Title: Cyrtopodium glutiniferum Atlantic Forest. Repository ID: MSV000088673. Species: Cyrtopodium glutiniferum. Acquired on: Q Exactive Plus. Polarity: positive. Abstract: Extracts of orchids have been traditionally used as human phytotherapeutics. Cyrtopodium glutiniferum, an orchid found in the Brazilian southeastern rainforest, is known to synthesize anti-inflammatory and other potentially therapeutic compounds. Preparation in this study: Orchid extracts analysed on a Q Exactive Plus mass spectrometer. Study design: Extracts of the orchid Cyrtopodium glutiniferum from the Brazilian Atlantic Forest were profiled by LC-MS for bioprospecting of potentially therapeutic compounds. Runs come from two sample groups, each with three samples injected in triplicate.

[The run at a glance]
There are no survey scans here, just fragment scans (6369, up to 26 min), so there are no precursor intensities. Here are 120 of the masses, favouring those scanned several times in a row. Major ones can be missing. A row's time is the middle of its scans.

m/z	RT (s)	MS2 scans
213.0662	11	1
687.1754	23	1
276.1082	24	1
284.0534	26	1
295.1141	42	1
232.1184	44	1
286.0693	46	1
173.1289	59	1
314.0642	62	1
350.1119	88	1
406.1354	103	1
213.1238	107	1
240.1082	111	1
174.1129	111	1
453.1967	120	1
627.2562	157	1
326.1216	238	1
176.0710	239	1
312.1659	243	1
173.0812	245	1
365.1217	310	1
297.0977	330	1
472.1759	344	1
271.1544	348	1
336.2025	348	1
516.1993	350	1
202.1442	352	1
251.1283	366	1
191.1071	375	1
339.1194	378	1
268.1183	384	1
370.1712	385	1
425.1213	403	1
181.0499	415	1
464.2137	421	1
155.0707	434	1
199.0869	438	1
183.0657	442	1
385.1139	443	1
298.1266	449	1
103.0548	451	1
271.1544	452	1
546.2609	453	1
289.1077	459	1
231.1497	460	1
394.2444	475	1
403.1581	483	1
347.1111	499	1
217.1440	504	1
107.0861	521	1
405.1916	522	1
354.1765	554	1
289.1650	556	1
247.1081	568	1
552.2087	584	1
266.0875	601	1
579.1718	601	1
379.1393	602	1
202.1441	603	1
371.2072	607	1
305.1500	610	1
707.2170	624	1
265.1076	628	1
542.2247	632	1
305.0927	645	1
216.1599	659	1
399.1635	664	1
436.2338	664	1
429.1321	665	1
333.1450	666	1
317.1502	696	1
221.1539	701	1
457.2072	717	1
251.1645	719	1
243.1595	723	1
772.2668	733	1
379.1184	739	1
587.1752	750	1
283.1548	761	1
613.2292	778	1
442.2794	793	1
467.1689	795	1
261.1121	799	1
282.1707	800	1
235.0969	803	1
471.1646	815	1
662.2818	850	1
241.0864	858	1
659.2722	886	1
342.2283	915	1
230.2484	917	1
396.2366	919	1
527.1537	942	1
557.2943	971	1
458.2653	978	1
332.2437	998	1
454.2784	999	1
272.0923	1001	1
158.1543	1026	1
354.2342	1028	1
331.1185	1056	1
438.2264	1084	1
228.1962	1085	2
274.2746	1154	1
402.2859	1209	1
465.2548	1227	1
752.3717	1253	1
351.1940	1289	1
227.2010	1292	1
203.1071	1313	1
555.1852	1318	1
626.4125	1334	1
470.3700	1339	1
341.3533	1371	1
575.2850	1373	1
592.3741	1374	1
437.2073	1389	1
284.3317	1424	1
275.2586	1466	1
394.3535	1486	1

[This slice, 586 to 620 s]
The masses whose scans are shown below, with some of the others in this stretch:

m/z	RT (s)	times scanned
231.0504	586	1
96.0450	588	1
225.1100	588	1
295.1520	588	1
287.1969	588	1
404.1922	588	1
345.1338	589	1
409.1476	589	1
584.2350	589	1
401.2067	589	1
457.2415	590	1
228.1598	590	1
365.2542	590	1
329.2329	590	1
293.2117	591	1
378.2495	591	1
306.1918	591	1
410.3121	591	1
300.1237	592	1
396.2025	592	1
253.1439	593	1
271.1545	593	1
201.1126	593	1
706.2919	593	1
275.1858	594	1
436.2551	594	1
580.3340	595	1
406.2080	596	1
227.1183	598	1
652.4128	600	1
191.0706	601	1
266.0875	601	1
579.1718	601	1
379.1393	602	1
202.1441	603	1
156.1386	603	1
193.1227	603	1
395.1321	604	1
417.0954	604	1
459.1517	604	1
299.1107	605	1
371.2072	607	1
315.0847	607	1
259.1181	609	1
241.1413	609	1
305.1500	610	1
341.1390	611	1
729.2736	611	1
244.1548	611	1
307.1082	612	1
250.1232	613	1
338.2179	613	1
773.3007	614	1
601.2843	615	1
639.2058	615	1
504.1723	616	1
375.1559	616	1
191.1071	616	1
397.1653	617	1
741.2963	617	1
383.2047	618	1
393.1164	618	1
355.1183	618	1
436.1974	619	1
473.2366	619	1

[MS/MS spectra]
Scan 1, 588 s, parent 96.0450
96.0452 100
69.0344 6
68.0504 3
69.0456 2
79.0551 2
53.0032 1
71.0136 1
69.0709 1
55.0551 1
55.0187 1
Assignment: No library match. Formula: undetermined. Neutral losses: HCN to 69.0344, CO to 68.0504.

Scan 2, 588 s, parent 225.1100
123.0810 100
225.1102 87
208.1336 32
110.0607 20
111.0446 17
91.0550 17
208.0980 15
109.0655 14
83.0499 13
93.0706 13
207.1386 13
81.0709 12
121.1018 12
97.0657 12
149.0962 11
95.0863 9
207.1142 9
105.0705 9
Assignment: Best ion formula, uncertain: C10H18NaO4+. The call may need more than this one scan.
Fragment ions:
  81.0709 C6H9+
  83.0499 C5H7O+
  91.0550 C7H7+
  93.0706 C7H9+
  95.0863 C7H11+
  97.0657 C6H9O+
  105.0705 C8H9+
  109.0655 C7H9O+
  111.0446 C6H7O2+
  121.1018 C9H13+
  123.0810 C8H11O+
  149.0962 C10H13O+
  225.1102 precursor

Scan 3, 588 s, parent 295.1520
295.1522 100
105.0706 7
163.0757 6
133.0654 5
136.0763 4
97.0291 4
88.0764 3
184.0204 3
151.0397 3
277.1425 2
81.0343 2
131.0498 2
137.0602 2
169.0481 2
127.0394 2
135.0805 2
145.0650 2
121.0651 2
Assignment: Best ion formula, uncertain: C14H24NaO5+. Another ion of the same compound would help confirm this.
Fragment ions:
  81.0343 C5H5O+
  97.0291 C5H5O2+
  105.0706 C8H9+
  121.0651 C8H9O+
  127.0394 C6H7O3+
  131.0498 C9H7O+
  133.0654 C9H9O+
  135.0805 C9H11O+
  137.0602 C8H9O2+
  145.0650 C10H9O+
  151.0397 C8H7O3+
  169.0481 C6H10NaO4+
  277.1425 C14H22NaO4+ loss of H2O
  295.1522 precursor

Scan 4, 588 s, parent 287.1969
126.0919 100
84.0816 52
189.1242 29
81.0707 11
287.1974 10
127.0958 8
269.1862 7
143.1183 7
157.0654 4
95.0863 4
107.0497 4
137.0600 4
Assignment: The ion is C14H27N2O4+. Likely class: Carboxylic acids and derivatives.
Fragment ions:
  81.0707 C6H9+
  84.0816 C5H10N+
  95.0863 C7H11+
  126.0919 C7H12NO+
  143.1183 C7H15N2O+
  157.0654 C11H9O+
  189.1242 C8H17N2O3+ loss of C6H10O
  287.1974 precursor

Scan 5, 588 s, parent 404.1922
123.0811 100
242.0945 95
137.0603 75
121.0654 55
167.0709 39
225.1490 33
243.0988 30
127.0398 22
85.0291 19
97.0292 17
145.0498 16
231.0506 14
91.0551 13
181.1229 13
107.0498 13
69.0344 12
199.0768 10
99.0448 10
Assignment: Likely formula C18H26O9 ([M+NH4]+, ion C18H30NO9+).
Fragment ions:
  69.0344 C4H5O+
  85.0291 C4H5O2+
  91.0551 C7H7+
  97.0292 C5H5O2+
  99.0448 C5H7O2+
  107.0498 C7H7O+
  121.0654 C8H9O+
  123.0811 C8H11O+
  127.0398 C6H7O3+
  137.0603 C8H9O2+
  145.0498 C6H9O4+
  167.0709 C9H11O3+
  181.1229 C11H17O2+
  199.0768 C13H11O2+
  225.1490 C13H21O3+
  231.0506 C9H11O7+
  242.0945 C15H14O3+•

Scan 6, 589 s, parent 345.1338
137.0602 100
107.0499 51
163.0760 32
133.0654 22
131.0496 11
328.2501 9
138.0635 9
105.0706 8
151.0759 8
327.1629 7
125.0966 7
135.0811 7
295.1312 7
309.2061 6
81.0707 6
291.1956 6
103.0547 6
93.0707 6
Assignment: Likely formula C19H20O6 ([M+H]+, ion C19H21O6+).
Fragment ions:
  81.0707 C6H9+
  93.0707 C7H9+
  103.0547 C8H7+
  105.0706 C8H9+
  107.0499 C7H7O+
  125.0966 C8H13O+
  131.0496 C9H7O+
  133.0654 C9H9O+
  135.0811 C9H11O+
  137.0602 C8H9O2+
  151.0759 C9H11O2+
  163.0760 C10H11O2+

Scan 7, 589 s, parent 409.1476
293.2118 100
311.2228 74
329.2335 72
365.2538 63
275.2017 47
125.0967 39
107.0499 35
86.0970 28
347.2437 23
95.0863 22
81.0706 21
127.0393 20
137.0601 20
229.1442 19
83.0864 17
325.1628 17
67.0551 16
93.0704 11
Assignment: Comes out with scan 5, and together they fit one molecule, C18H26O9, as [M+NH4]+ there and [M+Na]+ here. Going by this scan only: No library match. Formula: undetermined. Low-mass fragments fit 127.0393 C6H7O3+, 125.0967 C8H13O+, 107.0499 C7H7O+, 95.0863 C7H11+, 93.0704 C7H9+, 86.0970 C5H12N+, 83.0864 C6H11+, 81.0706 C6H9+. Commonly read as 86.0970 (leucine or isoleucine immonium), though other structures fit.

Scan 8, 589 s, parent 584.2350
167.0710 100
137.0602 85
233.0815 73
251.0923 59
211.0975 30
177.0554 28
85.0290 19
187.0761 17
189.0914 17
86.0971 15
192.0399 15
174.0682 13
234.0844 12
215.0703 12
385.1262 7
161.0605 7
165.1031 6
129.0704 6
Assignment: Tentatively COc1cc(CC2C(=O)OCC2C(O)c2cc(OC)c(OC3OC(CO)C(O)C(O)C3O)c(OC)c2)ccc1O or a related isomer (C27H34O13, [M+NH4]+).
Fragment ions:
  85.0290 C4H5O2+
  129.0704 C10H9+
  137.0602 C8H9O2+
  161.0605 C10H9O2+
  167.0710 C9H11O3+
  174.0682 C11H10O2+•
  177.0554 C10H9O3+
  187.0761 C12H11O2+
  189.0914 C12H13O2+
  211.0975 C11H15O4+
  233.0815 C13H13O4+
  251.0923 C13H15O5+

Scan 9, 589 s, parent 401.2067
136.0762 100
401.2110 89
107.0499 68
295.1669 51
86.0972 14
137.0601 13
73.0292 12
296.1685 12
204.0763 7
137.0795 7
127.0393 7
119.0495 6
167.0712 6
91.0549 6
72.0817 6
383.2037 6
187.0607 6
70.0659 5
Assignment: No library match. Formula: undetermined. Low-mass fragments fit 167.0712 C9H11O3+, 136.0762 C8H10NO+, 127.0393 C6H7O3+, 119.0495 C8H7O+, 107.0499 C7H7O+, 91.0549 C7H7+, 86.0972 C5H12N+, 73.0292 C3H5O2+, 70.0659 C4H8N+. Commonly read as 136.0762 (tyrosine immonium), though other structures fit.

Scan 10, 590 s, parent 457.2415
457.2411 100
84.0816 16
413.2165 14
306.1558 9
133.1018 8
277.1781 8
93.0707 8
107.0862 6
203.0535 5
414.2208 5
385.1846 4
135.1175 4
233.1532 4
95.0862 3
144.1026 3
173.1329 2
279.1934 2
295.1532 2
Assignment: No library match. Formula: undetermined. Neutral losses: C6H12O6 to 277.1781. Low-mass fragments fit 144.1026 C7H14NO2+, 135.1175 C10H15+, 133.1018 C10H13+, 107.0862 C8H11+, 95.0862 C7H11+, 93.0707 C7H9+, 84.0816 C5H10N+. Commonly read as 84.0816 (lysine or pipecolate immonium), though other structures fit.

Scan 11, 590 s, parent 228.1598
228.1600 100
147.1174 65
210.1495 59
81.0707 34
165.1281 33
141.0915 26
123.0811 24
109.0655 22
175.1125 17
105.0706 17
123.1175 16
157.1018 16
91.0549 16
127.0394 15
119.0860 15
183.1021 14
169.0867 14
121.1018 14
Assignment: The ion is C12H22NO3+.
Fragment ions:
  81.0707 C6H9+
  91.0549 C7H7+
  105.0706 C8H9+
  109.0655 C7H9O+
  119.0860 C9H11+
  121.1018 C9H13+
  123.0811 C8H11O+
  123.1175 C9H15+
  127.0394 C6H7O3+
  141.0915 C8H13O2+ loss of C4H9NO
  147.1174 C11H15+
  157.1018 C12H13+
  165.1281 C11H17O+ loss of CH5NO2
  169.0867 C9H13O3+ loss of C3H9N
  175.1125 C12H15O+ loss of 2 H2O + NH3
  183.1021 C10H15O3+ loss of C2H7N
  210.1495 C12H20NO2+ loss of H2O
  228.1600 precursor

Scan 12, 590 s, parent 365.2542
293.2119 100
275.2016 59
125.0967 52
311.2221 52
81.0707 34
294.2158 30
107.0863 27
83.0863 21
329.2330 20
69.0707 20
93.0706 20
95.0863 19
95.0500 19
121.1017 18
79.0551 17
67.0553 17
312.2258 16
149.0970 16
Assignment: The ion is C18H37O7+. Likely class: Fatty Acyls.
Fragment ions:
  67.0553 C5H7+
  69.0707 C5H9+
  79.0551 C6H7+
  81.0707 C6H9+
  83.0863 C6H11+
  93.0706 C7H9+
  95.0500 C6H7O+
  95.0863 C7H11+
  107.0863 C8H11+
  121.1017 C9H13+
  125.0967 C8H13O+
  149.0970 C10H13O+
  275.2016 C18H27O2+
  293.2119 C18H29O3+

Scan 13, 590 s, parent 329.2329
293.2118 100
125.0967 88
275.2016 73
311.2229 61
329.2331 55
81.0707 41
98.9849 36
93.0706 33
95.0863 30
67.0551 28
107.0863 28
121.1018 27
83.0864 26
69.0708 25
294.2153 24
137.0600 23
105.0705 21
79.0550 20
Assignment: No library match. Formula: undetermined. Neutral losses: H2O to 311.2229, 2 H2O to 293.2118, 3 H2O to 275.2016. Low-mass fragments fit 125.0967 C8H13O+, 121.1018 C9H13+, 107.0863 C8H11+, 105.0705 C8H9+, 95.0863 C7H11+, 93.0706 C7H9+, 83.0864 C6H11+, 81.0707 C6H9+, 79.0550 C6H7+.

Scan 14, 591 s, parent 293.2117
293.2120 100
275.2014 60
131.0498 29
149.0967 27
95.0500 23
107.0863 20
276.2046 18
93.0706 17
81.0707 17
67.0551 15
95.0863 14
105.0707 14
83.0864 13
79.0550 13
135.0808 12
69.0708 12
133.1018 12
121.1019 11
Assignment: The ion is C18H29O3+.
Fragment ions:
  67.0551 C5H7+
  69.0708 C5H9+
  79.0550 C6H7+
  81.0707 C6H9+
  83.0864 C6H11+
  93.0706 C7H9+
  95.0500 C6H7O+
  95.0863 C7H11+
  105.0707 C8H9+
  107.0863 C8H11+
  121.1019 C9H13+
  131.0498 C9H7O+
  133.1018 C10H13+
  135.0808 C9H11O+
  149.0967 C10H13O+
  275.2014 C18H27O2+ loss of H2O
  293.2120 precursor

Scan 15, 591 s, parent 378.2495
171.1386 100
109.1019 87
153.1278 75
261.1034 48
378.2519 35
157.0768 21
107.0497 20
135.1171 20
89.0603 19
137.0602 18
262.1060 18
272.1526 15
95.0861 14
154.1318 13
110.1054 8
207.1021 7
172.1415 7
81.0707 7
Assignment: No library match. Ranked ion formulas (unconfirmed): C18H36NO7+, score 0.67. Under C18H36NO7+: assigned product ions: 207.1021 C12H15O3+, 171.1386 C10H19O2+, 153.1278 C10H17O+, 137.0602 C8H9O2+, 135.1171 C10H15+, 109.1019 C8H13+, 107.0497 C7H7O+, 95.0861 C7H11+, 89.0603 C4H9O2+, 81.0707 C6H9+.

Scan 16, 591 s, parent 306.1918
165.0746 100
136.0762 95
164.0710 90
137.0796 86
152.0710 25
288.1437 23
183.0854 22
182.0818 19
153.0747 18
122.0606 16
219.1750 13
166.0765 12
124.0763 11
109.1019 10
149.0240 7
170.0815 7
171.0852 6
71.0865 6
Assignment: Best ion formula, uncertain: C14H28NO6+.

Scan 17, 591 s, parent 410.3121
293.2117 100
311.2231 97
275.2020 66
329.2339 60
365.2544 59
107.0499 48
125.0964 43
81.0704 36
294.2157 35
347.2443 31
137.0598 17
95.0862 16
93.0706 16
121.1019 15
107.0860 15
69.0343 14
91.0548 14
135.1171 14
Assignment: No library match. Formula: undetermined. Neutral losses: C2H7N to 365.2544. Low-mass fragments fit 125.0964 C8H13O+, 121.1019 C9H13+, 107.0860 C8H11+, 107.0499 C7H7O+, 95.0862 C7H11+, 93.0706 C7H9+, 91.0548 C7H7+, 81.0704 C6H9+, 69.0343 C4H5O+.

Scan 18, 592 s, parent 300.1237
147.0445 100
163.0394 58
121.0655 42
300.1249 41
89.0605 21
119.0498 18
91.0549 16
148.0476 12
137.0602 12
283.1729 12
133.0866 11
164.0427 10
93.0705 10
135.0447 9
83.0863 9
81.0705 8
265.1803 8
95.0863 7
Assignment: The ion is C17H18NO4+.
Fragment ions:
  81.0705 C6H9+
  83.0863 C6H11+
  91.0549 C7H7+
  93.0705 C7H9+
  95.0863 C7H11+
  119.0498 C8H7O+
  121.0655 C8H9O+
  135.0447 C8H7O2+
  137.0602 C8H9O2+
  147.0445 C9H7O2+
  163.0394 C9H7O3+
  300.1249 precursor

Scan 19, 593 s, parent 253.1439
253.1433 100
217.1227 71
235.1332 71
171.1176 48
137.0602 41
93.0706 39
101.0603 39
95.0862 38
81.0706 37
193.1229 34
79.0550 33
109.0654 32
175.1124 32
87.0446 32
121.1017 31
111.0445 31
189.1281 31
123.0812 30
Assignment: The ion is C14H21O4+.
Fragment ions:
  79.0550 C6H7+
  81.0706 C6H9+
  87.0446 C4H7O2+
  93.0706 C7H9+
  95.0862 C7H11+
  101.0603 C5H9O2+
  109.0654 C7H9O+
  111.0445 C6H7O2+
  121.1017 C9H13+
  123.0812 C8H11O+
  137.0602 C8H9O2+
  171.1176 C13H15+
  175.1124 C12H15O+ loss of C2H6O3
  189.1281 C13H17O+ loss of CH2O2 + H2O
  193.1229 C12H17O2+ loss of C2H4O2
  217.1227 C14H17O2+ loss of 2 H2O
  235.1332 C14H19O3+ loss of H2O
  253.1433 precursor

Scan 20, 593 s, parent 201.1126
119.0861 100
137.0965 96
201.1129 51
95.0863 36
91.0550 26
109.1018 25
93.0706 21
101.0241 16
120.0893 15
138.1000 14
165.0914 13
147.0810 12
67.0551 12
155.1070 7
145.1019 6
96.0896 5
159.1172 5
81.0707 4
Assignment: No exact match. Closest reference: Azelaic acid, O=C(O)CCCCCCCC(=O)O ([M+H]+ 189.1121), shifted by +12.0000 (+C). That gives C10H16O4 ([M+H]+). The link is tentative.
Fragment ions:
  67.0551 C5H7+
  81.0707 C6H9+
  91.0550 C7H7+
  93.0706 C7H9+
  95.0863 C7H11+
  109.1018 C8H13+ loss of C2H4O4
  119.0861 C9H11+
  137.0965 C9H13O+ loss of CH2O2 + H2O
  147.0810 C10H11O+ loss of 3 H2O
  155.1070 C9H15O2+ loss of CH2O2
  165.0914 C10H13O2+ loss of 2 H2O
  201.1129 precursor

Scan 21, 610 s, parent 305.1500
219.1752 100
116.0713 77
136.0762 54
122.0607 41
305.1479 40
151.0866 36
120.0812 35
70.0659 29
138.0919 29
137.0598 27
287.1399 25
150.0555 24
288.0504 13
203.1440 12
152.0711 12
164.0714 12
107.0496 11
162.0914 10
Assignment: Best ion formula, uncertain: C16H21N2O4+.
Fragment ions:
  70.0659 C4H8N+
  107.0496 C7H7O+
  116.0713 C5H10NO2+
  120.0812 C8H10N+
  122.0607 C7H8NO+
  136.0762 C8H10NO+
  137.0598 C8H9O2+
  138.0919 C8H12NO+
  150.0555 C8H8NO2+
  151.0866 C8H11N2O+
  152.0711 C8H10NO2+
  162.0914 C10H12NO+
  164.0714 C9H10NO2+
  203.1440 C14H19O+
  287.1399 C16H19N2O3+ loss of H2O
  305.1479 precursor

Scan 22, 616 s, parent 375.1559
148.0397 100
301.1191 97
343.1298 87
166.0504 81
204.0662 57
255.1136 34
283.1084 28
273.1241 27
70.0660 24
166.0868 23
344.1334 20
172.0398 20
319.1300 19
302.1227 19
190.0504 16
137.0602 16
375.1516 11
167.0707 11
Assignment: Likely formula C19H22N2O6 ([M+H]+, ion C19H23N2O6+).
Fragment ions:
  70.0660 C4H8N+
  137.0602 C8H9O2+
  148.0397 C8H6NO2+
  166.0504 C8H8NO3+
  166.0868 C9H12NO2+
  167.0707 C9H11O3+
  172.0398 C10H6NO2+
  190.0504 C10H8NO3+
  204.0662 C11H10NO3+
  255.1136 C15H15N2O2+
  273.1241 C15H17N2O3+
  283.1084 C16H15N2O3+ loss of C3H8O3
  301.1191 C16H17N2O4+ loss of C3H6O2
  319.1300 C16H19N2O5+ loss of C3H4O
  343.1298 C18H19N2O5+ loss of CH4O

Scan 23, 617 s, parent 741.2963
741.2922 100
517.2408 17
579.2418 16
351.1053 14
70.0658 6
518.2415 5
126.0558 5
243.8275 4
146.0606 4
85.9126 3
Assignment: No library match. Formula: undetermined. Low-mass fragments fit 146.0606 C9H8NO+, 126.0558 C6H8NO2+, 70.0658 C4H8N+. Commonly read as 70.0658 (proline immonium), though other structures fit.

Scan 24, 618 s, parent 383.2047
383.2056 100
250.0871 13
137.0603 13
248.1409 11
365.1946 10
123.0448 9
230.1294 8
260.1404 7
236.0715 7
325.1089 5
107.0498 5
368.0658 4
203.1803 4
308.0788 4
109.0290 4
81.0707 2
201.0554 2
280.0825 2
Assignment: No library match. Formula: undetermined. Neutral losses: H2O to 365.1946. Low-mass fragments fit 123.0448 C7H7O2+, 109.0290 C6H5O2+, 107.0498 C7H7O+, 81.0707 C6H9+.

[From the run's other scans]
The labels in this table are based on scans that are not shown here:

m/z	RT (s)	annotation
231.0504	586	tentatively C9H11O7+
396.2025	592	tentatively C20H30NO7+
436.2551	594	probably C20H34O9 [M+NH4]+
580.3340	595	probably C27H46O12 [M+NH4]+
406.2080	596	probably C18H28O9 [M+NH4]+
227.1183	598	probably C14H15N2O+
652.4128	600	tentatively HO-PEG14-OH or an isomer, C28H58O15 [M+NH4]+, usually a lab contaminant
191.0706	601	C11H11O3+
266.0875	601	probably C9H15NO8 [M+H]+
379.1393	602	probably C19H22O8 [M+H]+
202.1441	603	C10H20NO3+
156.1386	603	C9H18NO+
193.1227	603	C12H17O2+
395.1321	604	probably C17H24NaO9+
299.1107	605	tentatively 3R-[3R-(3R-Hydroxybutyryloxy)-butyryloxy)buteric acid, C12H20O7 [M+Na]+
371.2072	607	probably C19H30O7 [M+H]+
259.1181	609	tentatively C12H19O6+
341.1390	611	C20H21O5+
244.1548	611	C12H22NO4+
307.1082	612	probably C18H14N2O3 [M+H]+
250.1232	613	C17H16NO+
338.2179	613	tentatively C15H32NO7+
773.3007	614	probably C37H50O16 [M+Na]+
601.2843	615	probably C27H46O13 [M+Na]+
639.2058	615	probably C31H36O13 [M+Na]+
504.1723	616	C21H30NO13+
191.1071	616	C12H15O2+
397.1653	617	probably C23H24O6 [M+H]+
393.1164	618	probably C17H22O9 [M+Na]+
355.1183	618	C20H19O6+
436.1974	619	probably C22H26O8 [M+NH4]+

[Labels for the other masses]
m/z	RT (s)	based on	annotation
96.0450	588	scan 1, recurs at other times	unlabelled (perhaps background, or a peak's tail)
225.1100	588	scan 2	tentatively C10H18NaO4+
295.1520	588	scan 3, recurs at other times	tentatively C14H24NaO5+ (perhaps background, or a peak's tail)
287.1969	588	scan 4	C14H27N2O4+
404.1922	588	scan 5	probably C18H26O9 [M+NH4]+
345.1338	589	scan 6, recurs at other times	probably C19H20O6 [M+H]+ (perhaps background, or a peak's tail)
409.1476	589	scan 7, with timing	probably [M+Na]+ of the molecule that gives 404.1922 (C18H26O9)
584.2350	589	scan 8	tentatively COc1cc(CC2C(=O)OCC2C(O)c2cc(OC)c(OC3OC(CO)C(O)C(O)C3O)c(OC)c2)ccc1O or an isomer, C27H34O13 [M+NH4]+
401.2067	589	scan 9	unlabelled
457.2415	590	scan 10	unlabelled
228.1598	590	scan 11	C12H22NO3+
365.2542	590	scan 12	C18H37O7+
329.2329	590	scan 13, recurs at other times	unlabelled (perhaps background, or a peak's tail)
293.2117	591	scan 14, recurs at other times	C18H29O3+ (perhaps background, or a peak's tail)
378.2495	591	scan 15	unlabelled
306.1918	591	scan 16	tentatively C14H28NO6+
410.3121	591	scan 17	unlabelled
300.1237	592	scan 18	C17H18NO4+
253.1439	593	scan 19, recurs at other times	C14H21O4+ (perhaps background, or a peak's tail)
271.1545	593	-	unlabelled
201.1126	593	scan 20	probably C10H16O4 [M+H]+
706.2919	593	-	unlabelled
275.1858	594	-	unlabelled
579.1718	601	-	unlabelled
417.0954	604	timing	probably [M+K]+ of the molecule that gives 379.1393 (C19H22O8)
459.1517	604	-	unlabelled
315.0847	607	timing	probably [M+K]+ of the molecule that gives 299.1107 (C12H20O7)
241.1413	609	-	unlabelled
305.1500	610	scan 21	tentatively C16H21N2O4+
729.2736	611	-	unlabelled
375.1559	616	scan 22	probably C19H22N2O6 [M+H]+
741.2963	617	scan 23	unlabelled
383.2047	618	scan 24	unlabelled
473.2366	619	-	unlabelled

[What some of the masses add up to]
- At 588 s, 2 masses probably come from one molecule, C18H26O9: 404.1922 [M+NH4]+ and 409.1476 [M+Na]+.
- At 602 s, 2 masses probably come from one molecule, C19H22O8: 379.1393 [M+H]+ and 417.0954 [M+K]+.
- At 605 s, 2 masses probably come from one molecule, tentatively 3R-[3R-(3R-Hydroxybutyryloxy)-butyryloxy)buteric acid (C12H20O7): 299.1107 [M+Na]+ and 315.0847 [M+K]+.